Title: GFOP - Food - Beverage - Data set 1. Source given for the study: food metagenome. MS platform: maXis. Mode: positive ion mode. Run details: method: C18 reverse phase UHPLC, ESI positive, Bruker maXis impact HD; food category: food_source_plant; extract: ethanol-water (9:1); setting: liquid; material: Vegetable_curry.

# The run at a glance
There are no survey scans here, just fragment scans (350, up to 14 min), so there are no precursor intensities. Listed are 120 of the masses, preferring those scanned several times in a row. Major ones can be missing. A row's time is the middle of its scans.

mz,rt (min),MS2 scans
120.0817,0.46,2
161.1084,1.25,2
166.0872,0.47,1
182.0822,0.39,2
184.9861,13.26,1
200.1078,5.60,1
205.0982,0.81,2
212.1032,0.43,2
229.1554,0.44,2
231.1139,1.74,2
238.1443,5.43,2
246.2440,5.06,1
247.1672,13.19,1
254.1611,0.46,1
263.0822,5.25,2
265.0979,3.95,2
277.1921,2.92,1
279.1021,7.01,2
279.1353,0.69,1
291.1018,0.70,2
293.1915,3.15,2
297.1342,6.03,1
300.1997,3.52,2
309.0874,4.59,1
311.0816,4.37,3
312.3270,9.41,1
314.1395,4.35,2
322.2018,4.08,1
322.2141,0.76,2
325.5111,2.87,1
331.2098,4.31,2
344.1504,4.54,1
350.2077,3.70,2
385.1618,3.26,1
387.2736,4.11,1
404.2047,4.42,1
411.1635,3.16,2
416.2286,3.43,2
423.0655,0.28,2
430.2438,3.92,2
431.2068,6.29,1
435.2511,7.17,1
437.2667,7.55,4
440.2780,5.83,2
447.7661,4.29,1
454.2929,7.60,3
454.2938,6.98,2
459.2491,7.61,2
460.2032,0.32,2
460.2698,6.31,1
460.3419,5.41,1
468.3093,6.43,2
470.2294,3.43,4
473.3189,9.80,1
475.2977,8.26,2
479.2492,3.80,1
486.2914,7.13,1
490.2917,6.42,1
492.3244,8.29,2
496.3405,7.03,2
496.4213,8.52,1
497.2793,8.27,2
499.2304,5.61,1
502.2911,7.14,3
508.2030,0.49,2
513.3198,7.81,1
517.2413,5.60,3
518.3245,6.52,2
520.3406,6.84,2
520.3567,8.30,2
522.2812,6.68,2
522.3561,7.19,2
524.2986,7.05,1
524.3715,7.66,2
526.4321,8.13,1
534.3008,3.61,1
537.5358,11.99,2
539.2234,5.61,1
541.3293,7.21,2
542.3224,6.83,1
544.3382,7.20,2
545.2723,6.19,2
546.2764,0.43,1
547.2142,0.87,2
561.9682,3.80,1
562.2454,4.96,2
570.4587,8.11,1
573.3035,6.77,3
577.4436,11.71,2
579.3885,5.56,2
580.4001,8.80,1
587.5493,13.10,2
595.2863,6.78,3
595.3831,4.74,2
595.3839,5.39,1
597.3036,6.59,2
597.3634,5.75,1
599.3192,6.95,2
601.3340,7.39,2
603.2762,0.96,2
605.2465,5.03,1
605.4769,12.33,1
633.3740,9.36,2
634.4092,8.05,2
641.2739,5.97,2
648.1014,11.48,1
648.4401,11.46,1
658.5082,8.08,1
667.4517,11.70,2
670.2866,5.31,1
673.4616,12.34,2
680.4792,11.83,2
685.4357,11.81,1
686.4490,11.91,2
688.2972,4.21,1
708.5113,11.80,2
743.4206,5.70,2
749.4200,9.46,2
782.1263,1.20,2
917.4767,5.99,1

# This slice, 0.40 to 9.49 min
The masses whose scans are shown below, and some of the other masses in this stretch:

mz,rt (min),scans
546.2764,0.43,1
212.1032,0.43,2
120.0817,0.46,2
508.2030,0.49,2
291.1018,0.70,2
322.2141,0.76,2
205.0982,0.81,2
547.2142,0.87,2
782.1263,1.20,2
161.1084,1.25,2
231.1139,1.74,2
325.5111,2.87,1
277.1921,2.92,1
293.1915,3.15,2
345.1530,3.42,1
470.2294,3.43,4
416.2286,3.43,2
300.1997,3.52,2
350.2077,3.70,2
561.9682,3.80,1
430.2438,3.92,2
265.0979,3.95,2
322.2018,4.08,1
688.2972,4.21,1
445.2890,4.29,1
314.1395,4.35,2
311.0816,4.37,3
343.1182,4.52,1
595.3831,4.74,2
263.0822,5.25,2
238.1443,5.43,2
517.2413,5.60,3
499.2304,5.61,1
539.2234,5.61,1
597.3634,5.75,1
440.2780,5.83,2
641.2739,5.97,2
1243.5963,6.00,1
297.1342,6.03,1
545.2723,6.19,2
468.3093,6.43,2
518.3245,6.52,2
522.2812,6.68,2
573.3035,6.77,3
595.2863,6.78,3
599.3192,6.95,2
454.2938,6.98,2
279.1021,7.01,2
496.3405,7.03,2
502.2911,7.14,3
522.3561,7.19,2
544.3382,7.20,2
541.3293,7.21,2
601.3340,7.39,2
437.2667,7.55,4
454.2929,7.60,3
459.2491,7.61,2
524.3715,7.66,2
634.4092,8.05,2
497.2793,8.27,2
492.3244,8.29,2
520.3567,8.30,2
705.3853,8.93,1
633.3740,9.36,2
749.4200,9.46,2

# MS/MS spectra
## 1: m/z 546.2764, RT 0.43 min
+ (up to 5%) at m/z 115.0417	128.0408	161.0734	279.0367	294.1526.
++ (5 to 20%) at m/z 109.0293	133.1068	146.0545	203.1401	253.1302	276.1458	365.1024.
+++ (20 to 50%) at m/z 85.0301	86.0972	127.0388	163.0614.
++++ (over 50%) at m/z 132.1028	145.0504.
Best ion formula, uncertain: C22H44NO14+. This ion alone may not settle the call.
Peak formulas, by exact mass: 86.0972 = C5H12N+; 109.0293 = C6H5O2+; 127.0388 = C6H7O3+; 132.1028 = C6H14NO2+; 145.0504 = C6H9O4+; 163.0614 = C6H11O5+; 253.1302 = C10H21O7+; 276.1458 = C12H22NO6+; 279.0367 = C9H11O10+

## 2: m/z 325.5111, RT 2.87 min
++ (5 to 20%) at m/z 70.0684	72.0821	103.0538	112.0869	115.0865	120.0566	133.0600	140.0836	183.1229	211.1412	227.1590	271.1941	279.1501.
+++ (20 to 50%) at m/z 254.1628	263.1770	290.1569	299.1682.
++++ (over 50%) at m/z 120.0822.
By mass alone: 120.0822 C8H10N+, 115.0865 C5H11N2O+, 112.0869 C5H10N3+, 72.0821 C4H10N+. No formula scored well. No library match.

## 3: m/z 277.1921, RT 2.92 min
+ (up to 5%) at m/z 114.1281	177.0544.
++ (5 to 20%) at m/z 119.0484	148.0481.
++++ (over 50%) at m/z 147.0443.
Likely formula C16H24N2O2 ([M+H]+, ion C16H25N2O2+). Likely class: Cinnamic acids and derivatives.
Peak formulas, by exact mass: 147.0443 = C9H7O2+
Ranked candidates for C16H24N2O2 [M+H]+: NCCCCCCCNC(=O)C=Cc1ccc(O)cc1 (in silico), p=0.05; CN(C)CCCCCNC(=O)C=Cc1ccc(O)cc1 (in silico), p=0.05; CCN(CC)CCCNC(=O)C=Cc1ccc(O)cc1, p=0.05; something else, p=0.85

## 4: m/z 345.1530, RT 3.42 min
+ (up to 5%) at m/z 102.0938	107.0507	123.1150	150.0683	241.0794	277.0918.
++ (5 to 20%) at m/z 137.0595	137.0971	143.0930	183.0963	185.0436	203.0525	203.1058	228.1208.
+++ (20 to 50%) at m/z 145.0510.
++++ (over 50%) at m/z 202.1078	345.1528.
By mass alone: 143.0930 C5H11N4O+, 137.0971 C9H13O+, 107.0507 C7H7O+. No formula scored well. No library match.

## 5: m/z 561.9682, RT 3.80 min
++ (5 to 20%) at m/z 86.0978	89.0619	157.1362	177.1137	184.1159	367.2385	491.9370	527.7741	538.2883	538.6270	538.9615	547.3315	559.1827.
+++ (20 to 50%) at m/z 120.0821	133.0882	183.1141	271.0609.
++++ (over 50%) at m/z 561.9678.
By mass alone: 120.0821 C8H10N+, 86.0978 C5H12N+. No formula scored well. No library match.

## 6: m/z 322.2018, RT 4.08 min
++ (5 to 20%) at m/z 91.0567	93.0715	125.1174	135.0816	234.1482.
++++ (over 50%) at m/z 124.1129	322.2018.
By mass alone: 135.0816 C9H11O+, 124.1129 C8H14N+. Tentative formulas, best first: C18H28NO4+ 0.42. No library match.

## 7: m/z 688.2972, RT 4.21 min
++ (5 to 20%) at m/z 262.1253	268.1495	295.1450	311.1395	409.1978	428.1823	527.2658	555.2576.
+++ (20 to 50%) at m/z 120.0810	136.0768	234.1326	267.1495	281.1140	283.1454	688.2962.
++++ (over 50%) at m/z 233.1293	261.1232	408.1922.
Best ion formula, uncertain: C36H42N5O9+.
Peak formulas, by exact mass: 120.0810 = C8H10N+; 136.0768 = C8H10NO+; 233.1293 = C13H17N2O2+; 281.1140 = C13H17N2O5+; 283.1454 = C17H19N2O2+; 295.1450 = C18H19N2O2+; 311.1395 = C18H19N2O3+; 688.2962 = precursor

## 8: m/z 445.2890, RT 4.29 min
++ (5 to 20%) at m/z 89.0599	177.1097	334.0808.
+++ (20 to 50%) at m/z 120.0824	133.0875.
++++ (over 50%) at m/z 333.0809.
By mass alone: 133.0875 C6H13O3+, 120.0824 C8H10N+, 89.0599 C4H9O2+. No formula scored well. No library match.

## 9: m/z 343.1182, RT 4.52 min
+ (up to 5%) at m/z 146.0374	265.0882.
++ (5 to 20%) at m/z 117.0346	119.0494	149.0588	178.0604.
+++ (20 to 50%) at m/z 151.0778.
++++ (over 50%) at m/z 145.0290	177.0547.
Likely formula C19H18O6 ([M+H]+, ion C19H19O6+).
Peak formulas, by exact mass: 117.0346 = C8H5O+; 119.0494 = C8H7O+; 145.0290 = C9H5O2+; 177.0547 = C10H9O3+; 265.0882 = C17H13O3+

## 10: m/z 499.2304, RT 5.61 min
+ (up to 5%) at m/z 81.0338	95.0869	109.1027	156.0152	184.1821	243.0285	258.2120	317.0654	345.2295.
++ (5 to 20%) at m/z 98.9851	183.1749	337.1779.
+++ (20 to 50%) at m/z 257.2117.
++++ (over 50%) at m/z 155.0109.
Best ion formula, uncertain: C21H40O11P+. This ion alone may not settle the call.
Peak formulas, by exact mass: 98.9851 = H4O4P+; 155.0109 = C3H8O5P+; 183.1749 = C12H23O+; 257.2117 = C15H29O3+; 317.0654 = C9H18O10P+; 337.1779 = C15H30O6P+

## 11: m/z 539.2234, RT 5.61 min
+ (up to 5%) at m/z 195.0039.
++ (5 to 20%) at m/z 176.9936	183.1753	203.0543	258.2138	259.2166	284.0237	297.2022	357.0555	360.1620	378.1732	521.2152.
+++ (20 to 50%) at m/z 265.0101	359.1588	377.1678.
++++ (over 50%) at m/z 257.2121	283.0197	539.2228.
Likely the lipid LPI 12:0 (C21H41O12P, [M+Na]+).
Peak formulas, by exact mass: 176.9936 = C3H7NaO5P+; 183.1753 = C12H23O+; 195.0039 = C3H9NaO6P+; 203.0543 = C6H12NaO6+; 257.2121 = C15H29O3+; 265.0101 = C6H11NaO8P+; 283.0197 = C6H13NaO9P+; 357.0555 = C9H19NaO11P+; 521.2152 = C21H39NaO11P+; 539.2228 = precursor

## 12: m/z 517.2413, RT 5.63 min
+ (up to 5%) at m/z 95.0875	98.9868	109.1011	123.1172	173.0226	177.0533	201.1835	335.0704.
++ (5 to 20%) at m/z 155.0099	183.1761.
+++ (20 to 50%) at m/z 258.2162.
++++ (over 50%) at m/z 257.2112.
Elutes with scan 11, and the two masses fit one molecule, C21H41O12P, as [M+Na]+ there and [M+H]+ here. A weak lead: LPI 12:0, C21H41O12P, [M+H]+. This ion alone may not settle the call.
Peak formulas, by exact mass: 183.1761 = C12H23O+; 257.2112 = C15H29O3+

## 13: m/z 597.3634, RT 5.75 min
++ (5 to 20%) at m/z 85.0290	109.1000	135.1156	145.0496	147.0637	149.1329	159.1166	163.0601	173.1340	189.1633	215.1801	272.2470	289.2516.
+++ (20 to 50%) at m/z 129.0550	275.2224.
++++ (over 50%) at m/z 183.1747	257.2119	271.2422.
Best ion formula, uncertain: C32H53O10+. Likely class: Prenol lipids.
Peak formulas, by exact mass: 85.0290 = C4H5O2+; 129.0550 = C6H9O3+; 145.0496 = C6H9O4+; 149.1329 = C11H17+; 163.0601 = C6H11O5+; 173.1340 = C13H17+; 183.1747 = C12H23O+; 215.1801 = C16H23+; 257.2119 = C15H29O3+; 271.2422 = C20H31+; 275.2224 = C15H31O4+

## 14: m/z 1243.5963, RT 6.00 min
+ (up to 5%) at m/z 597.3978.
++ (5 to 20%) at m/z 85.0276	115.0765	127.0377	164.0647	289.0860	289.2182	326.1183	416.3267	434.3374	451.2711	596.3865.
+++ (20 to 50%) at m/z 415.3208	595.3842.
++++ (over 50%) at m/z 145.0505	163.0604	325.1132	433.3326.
Likely formula C57H94O29 ([M+H]+, ion C57H95O29+). Likely class: Steroids and steroid derivatives.
Peak formulas, by exact mass: 115.0765 = C6H11O2+; 145.0505 = C6H9O4+; 163.0604 = C6H11O5+; 289.0860 = C19H13O3+; 289.2182 = C19H29O2+; 325.1132 = C12H21O10+; 415.3208 = C27H43O3+; 433.3326 = C27H45O4+; 451.2711 = C25H39O7+
Ranked candidates for C57H94O29 [M+H]+: CC1=C(CCC(C)COC2OC(CO)C(O)C(O)C2O)OC2CC3C4CCC5CC(OC6OC(CO)C(OC7OC(CO)C(O)C(OC8OC(CO)C(O)C(O)C8O)C7OC7OC(CO)C(O)C(O)C7O)C(O)C6O)C(O)CC5(C)C4CCC3(C)C12, p=0.07; CC1CCC2(OC1)OC1CC3C4CCC5CC(OC6OC(CO)C(O)C(OC7OC(CO)C(OC8OC(CO)C(O)C(OC9OC(CO)C(O)C(O)C9O)C8OC8OC(CO)C(O)C(O)C8O)C(O)C7O)C6O)C(O)CC5(C)C4CCC3(C)C1C2C, p=0.06; CC1CCC2(OC1)OC1CC3C4CCC5CC(OC6OC(CO)C(OC7OC(CO)C(O)C(OC8OC(CO)C(O)C(OC9OC(CO)C(O)C(O)C9O)C8O)C7OC7OC(CO)C(O)C(O)C7O)C(O)C6O)C(O)CC5(C)C4CCC3(C)C1C2C, p=0.03; something else, p=0.84

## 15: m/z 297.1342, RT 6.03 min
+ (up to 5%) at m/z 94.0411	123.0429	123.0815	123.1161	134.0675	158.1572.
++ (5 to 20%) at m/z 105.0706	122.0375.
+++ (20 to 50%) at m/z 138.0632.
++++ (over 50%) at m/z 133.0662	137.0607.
Likely formula C15H20O6 ([M+H]+, ion C15H21O6+). This scan alone may not settle the call.
Peak formulas, by exact mass: 105.0706 = C8H9+; 133.0662 = C9H9O+; 137.0607 = C8H9O2+

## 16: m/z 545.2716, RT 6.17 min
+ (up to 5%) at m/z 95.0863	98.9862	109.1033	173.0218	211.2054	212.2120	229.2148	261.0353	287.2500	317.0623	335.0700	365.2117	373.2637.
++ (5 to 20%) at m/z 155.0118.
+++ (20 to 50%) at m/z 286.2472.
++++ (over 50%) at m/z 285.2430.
Likely the lipid LPI 14:0 (C23H45O12P, [M+H]+).
Peak formulas, by exact mass: 155.0118 = C3H8O5P+; 285.2430 = C17H33O3+

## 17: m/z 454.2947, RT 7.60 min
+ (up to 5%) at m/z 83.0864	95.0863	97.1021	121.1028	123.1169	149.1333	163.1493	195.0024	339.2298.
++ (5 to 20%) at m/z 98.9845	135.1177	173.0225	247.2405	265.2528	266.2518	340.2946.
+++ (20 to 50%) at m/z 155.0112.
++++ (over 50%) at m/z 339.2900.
The ion is C21H45NO7P+.

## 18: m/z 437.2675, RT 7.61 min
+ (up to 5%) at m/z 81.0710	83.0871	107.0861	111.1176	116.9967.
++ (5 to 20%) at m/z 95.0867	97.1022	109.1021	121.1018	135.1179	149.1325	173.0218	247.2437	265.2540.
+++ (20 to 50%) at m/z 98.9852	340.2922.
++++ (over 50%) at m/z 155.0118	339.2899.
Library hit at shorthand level: LPA 18:1 | C21H41O7P | [M+H]+. Double-bond position and branching are not determined. (lysophosphatidic acid).
Peak formulas, by exact mass: 81.0710 = C6H9+; 95.0867 = C7H11+; 97.1022 = C7H13+; 98.9852 = H4O4P+; 107.0861 = C8H11+; 109.1021 = C8H13+; 111.1176 = C8H15+; 121.1018 = C9H13+; 135.1179 = C10H15+; 149.1325 = C11H17+; 155.0118 = C3H8O5P+; 173.0218 = C3H10O6P+; 247.2437 = C18H31+; 265.2540 = C18H33O+; 339.2899 = C21H39O3+

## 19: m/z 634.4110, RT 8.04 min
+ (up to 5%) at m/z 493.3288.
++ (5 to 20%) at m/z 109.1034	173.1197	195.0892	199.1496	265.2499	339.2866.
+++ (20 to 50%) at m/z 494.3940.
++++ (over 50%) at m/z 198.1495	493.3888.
Best ion formula, uncertain: C32H61NO9P+.
Peak formulas, by exact mass: 198.1495 = C11H20NO2+; 199.1496 = C15H19+; 493.3288 = C25H50O7P+; 493.3888 = C30H53O5+

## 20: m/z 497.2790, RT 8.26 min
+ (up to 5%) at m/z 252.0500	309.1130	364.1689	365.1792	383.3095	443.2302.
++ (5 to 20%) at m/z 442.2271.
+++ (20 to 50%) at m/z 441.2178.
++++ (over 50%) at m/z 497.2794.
[M+Na]+ of C28H43O4P; best candidate, uncertain: bis(2,4-ditert-butylphenyl) hydrogen phosphate, CC(C)(C)c1ccc(OP(=O)(O)Oc2ccc(C(C)(C)C)cc2C(C)(C)C)c(C(C)(C)C)c1. Likely class: Organic phosphoric acids and derivatives. This ion alone may not settle the call.
Peak formulas, by exact mass: 441.2178 = C24H35NaO4P+; 442.2271 = C24H36NaO4P+•; 497.2794 = precursor

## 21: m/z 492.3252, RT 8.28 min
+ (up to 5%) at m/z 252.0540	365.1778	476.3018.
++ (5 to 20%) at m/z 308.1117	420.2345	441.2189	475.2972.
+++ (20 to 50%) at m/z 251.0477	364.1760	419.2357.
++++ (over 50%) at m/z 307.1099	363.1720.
Appears at about the same time as scan 20, and together they fit one molecule, C28H43O4P, as [M+Na]+ there and [M+NH4]+ here. [M+NH4]+ of C28H43O4P; best candidate, uncertain: bis(2,4-ditert-butylphenyl) hydrogen phosphate, CC(C)(C)c1ccc(OP(=O)(O)Oc2ccc(C(C)(C)C)cc2C(C)(C)C)c(C(C)(C)C)c1. Likely class: Organic phosphoric acids and derivatives.
Peak formulas, by exact mass: 251.0477 = C12H12O4P+; 307.1099 = C16H20O4P+; 363.1720 = C20H28O4P+; 419.2357 = C24H36O4P+; 420.2345 = C23H35NO4P+; 475.2972 = C28H44O4P+
Ranked candidates for C28H43O4P [M+NH4]+: bis(2,4-ditert-butylphenyl) hydrogen phosphate, CC(C)(C)c1ccc(OP(=O)(O)Oc2ccc(C(C)(C)C)cc2C(C)(C)C)c(C(C)(C)C)c1, p=0.64; bis(2,6-ditert-butylphenyl) hydrogen phosphate, CC(C)(C)c1cccc(C(C)(C)C)c1OP(=O)(O)Oc1c(C(C)(C)C)cccc1C(C)(C)C, p=0.04; bis(3,5-ditert-butylphenyl) hydrogen phosphate, CC(C)(C)c1cc(OP(=O)(O)Oc2cc(C(C)(C)C)cc(C(C)(C)C)c2)cc(C(C)(C)C)c1, p=0.03; something else, p=0.29

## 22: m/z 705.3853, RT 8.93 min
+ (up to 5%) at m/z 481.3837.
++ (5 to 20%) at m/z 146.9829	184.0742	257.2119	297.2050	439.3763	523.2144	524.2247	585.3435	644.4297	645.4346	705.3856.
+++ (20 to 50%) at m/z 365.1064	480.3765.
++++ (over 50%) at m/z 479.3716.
A weak lead: SQDG 24:0, C33H62O12S, [M+Na]+.
Peak formulas, by exact mass: 257.2119 = C15H29O3+; 297.2050 = C15H30NaO4+; 439.3763 = C25H52NaO4+; 705.3856 = precursor

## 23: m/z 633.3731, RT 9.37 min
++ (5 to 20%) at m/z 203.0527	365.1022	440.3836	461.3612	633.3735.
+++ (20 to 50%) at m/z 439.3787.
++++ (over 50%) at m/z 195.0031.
Best ion formula, uncertain: C30H59NaO10P+. Likely class: Glycerophospholipids.
Peak formulas, by exact mass: 195.0031 = C3H9NaO6P+; 203.0527 = C6H12NaO6+; 461.3612 = C27H50NaO4+; 633.3735 = precursor

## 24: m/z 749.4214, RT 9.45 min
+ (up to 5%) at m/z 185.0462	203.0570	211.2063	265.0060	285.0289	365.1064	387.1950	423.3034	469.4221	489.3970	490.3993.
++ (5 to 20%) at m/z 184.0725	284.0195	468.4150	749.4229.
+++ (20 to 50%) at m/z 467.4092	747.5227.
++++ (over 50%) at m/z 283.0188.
Likely formula C35H67O13P ([M+Na]+, ion C35H67NaO13P+). Likely class: Glycerophospholipids.
Peak formulas, by exact mass: 203.0570 = C8H11O6+; 283.0188 = C6H13NaO9P+; 749.4229 = precursor

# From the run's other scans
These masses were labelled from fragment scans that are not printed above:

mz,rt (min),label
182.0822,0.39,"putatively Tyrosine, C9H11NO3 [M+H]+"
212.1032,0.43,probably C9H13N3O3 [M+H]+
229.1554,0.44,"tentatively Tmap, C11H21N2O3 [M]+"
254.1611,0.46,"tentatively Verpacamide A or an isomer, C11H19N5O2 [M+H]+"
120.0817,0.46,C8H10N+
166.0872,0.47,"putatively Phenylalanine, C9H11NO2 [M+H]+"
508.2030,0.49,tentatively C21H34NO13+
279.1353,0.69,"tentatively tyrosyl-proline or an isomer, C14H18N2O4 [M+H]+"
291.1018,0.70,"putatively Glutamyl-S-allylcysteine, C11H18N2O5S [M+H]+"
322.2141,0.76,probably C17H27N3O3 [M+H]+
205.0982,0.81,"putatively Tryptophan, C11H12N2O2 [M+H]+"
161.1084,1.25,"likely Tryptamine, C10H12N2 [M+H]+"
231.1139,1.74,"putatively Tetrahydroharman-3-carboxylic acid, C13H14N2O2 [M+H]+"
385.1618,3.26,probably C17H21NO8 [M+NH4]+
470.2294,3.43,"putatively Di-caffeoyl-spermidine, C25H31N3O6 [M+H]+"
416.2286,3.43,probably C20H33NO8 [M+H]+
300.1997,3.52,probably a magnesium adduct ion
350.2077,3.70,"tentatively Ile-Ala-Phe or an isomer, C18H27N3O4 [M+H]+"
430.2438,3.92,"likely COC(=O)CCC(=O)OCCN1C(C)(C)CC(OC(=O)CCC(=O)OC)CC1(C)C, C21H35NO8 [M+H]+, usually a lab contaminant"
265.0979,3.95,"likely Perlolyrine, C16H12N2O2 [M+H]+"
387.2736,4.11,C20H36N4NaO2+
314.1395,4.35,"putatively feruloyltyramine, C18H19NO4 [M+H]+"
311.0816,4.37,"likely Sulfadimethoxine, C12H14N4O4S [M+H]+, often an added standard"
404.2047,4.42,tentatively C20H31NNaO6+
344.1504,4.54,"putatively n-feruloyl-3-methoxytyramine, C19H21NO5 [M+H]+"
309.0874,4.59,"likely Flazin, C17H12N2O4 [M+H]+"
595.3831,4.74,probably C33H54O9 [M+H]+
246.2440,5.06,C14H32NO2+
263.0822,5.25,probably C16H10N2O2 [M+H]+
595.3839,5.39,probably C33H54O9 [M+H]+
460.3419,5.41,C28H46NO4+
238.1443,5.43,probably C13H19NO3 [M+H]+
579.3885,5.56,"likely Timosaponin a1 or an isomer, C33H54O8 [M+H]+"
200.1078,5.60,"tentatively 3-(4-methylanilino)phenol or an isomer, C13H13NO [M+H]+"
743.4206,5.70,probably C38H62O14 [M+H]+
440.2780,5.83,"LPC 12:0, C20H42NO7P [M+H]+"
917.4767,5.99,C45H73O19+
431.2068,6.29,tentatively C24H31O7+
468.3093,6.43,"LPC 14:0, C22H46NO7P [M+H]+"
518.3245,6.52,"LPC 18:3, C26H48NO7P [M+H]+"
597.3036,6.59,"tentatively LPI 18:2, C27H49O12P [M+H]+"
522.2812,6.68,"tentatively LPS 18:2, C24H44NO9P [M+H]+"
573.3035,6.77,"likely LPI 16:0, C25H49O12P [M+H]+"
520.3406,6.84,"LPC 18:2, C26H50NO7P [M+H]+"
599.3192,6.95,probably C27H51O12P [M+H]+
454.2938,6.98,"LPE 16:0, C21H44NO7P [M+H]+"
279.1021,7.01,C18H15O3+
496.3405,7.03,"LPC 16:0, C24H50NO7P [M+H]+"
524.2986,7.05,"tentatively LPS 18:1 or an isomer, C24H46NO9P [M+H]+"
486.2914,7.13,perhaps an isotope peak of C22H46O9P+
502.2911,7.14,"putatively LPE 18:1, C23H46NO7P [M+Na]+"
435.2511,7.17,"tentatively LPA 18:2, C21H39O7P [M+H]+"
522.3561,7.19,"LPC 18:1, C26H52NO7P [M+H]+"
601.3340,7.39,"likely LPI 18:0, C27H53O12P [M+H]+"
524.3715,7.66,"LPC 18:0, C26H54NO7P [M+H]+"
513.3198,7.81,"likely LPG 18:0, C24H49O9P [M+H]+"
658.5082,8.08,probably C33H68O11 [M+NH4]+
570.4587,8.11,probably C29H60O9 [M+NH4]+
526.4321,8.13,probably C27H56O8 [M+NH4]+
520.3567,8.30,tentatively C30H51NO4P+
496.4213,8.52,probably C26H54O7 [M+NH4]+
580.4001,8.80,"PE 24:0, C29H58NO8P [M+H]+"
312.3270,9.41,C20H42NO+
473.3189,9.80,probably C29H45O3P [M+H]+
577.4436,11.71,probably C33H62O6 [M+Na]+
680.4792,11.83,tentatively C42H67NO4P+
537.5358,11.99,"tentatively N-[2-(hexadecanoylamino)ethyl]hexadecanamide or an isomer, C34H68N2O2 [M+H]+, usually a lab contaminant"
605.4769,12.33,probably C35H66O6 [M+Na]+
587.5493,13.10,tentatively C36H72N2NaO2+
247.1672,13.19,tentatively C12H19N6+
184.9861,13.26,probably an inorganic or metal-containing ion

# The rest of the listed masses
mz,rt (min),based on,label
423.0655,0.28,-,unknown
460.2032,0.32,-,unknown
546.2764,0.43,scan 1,tentatively C22H44NO14+
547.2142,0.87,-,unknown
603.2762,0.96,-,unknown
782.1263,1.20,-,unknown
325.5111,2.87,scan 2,unknown
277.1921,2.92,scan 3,probably C16H24N2O2 [M+H]+
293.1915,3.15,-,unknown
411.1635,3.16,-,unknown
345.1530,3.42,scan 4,unknown
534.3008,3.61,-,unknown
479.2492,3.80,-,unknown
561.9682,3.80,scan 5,unknown
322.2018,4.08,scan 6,unknown
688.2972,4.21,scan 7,tentatively C36H42N5O9+
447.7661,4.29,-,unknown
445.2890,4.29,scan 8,unknown
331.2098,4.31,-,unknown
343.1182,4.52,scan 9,probably C19H18O6 [M+H]+
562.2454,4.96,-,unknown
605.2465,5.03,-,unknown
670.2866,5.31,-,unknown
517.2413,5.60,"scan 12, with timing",probably [M+H]+ of the molecule that gives 539.2234 (likely LPI 12:0)
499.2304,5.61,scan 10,tentatively C21H40O11P+
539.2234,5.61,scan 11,"likely LPI 12:0, C21H41O12P [M+Na]+"
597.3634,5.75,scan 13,tentatively C32H53O10+
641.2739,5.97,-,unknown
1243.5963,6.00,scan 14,probably C57H94O29 [M+H]+
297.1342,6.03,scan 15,probably C15H20O6 [M+H]+
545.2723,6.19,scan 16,"likely LPI 14:0, C23H45O12P [M+H]+"
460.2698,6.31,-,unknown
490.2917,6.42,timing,probably [M+Na]+ of the molecule that gives 468.3093 (LPC 14:0)
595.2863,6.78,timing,probably [M+Na]+ of the molecule that gives 573.3035 (likely LPI 16:0)
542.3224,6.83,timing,probably [M+Na]+ of the molecule that gives 520.3406 (LPC 18:2)
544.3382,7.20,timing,probably [M+Na]+ of the molecule that gives 522.3561 (LPC 18:1)
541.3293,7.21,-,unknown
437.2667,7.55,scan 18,"putatively LPA 18:1, C21H41O7P [M+H]+"
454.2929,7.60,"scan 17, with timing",probably [M+NH4]+ of the molecule that gives 437.2667 (putatively LPA 18:1)
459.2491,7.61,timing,probably [M+Na]+ of the molecule that gives 437.2667 (putatively LPA 18:1)
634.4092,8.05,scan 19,tentatively C32H61NO9P+
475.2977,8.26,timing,"probably [M+H]+ of the molecule that gives 492.3244 (C28H43O4P), usually a lab contaminant"
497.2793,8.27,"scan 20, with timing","probably [M+Na]+ of the molecule that gives 492.3244 (C28H43O4P), usually a lab contaminant"
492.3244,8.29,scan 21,"tentatively bis(2,4-ditert-butylphenyl) hydrogen phosphate, C28H43O4P [M+NH4]+, usually a lab contaminant"
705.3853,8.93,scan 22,"tentatively SQDG 24:0, C33H62O12S [M+Na]+"
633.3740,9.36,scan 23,tentatively C30H59NaO10P+
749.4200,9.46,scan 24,probably C35H67O13P [M+Na]+
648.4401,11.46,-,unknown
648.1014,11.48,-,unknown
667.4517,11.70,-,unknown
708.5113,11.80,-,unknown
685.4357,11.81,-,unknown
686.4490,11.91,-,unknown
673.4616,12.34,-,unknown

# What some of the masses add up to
- At 5.61 min, 2 masses probably come from one molecule, likely LPI 12:0 (C21H41O12P): 539.2234 [M+Na]+ and 517.2413 [M+H]+.
- At 6.43 min, 2 masses probably come from one molecule, LPC 14:0 (C22H46NO7P): 468.3093 [M+H]+ and 490.2917 [M+Na]+.
- At 6.77 min, 2 masses probably come from one molecule, likely LPI 16:0 (C25H49O12P): 573.3035 [M+H]+ and 595.2863 [M+Na]+.
- At 6.84 min, 2 masses probably come from one molecule, LPC 18:2 (C26H50NO7P): 520.3406 [M+H]+ and 542.3224 [M+Na]+.
- At 7.19 min, 2 masses probably come from one molecule, LPC 18:1 (C26H52NO7P): 522.3561 [M+H]+ and 544.3382 [M+Na]+.
- At 7.55 min, 3 masses probably come from one molecule, putatively LPA 18:1 (C21H41O7P): 437.2667 [M+H]+, 459.2491 [M+Na]+ and 454.2929 [M+NH4]+.
- At 8.29 min, 3 masses probably come from one molecule, tentatively bis(2,4-ditert-butylphenyl) hydrogen phosphate (C28H43O4P), usually a lab contaminant: 492.3244 [M+NH4]+, 475.2977 [M+H]+ and 497.2793 [M+Na]+.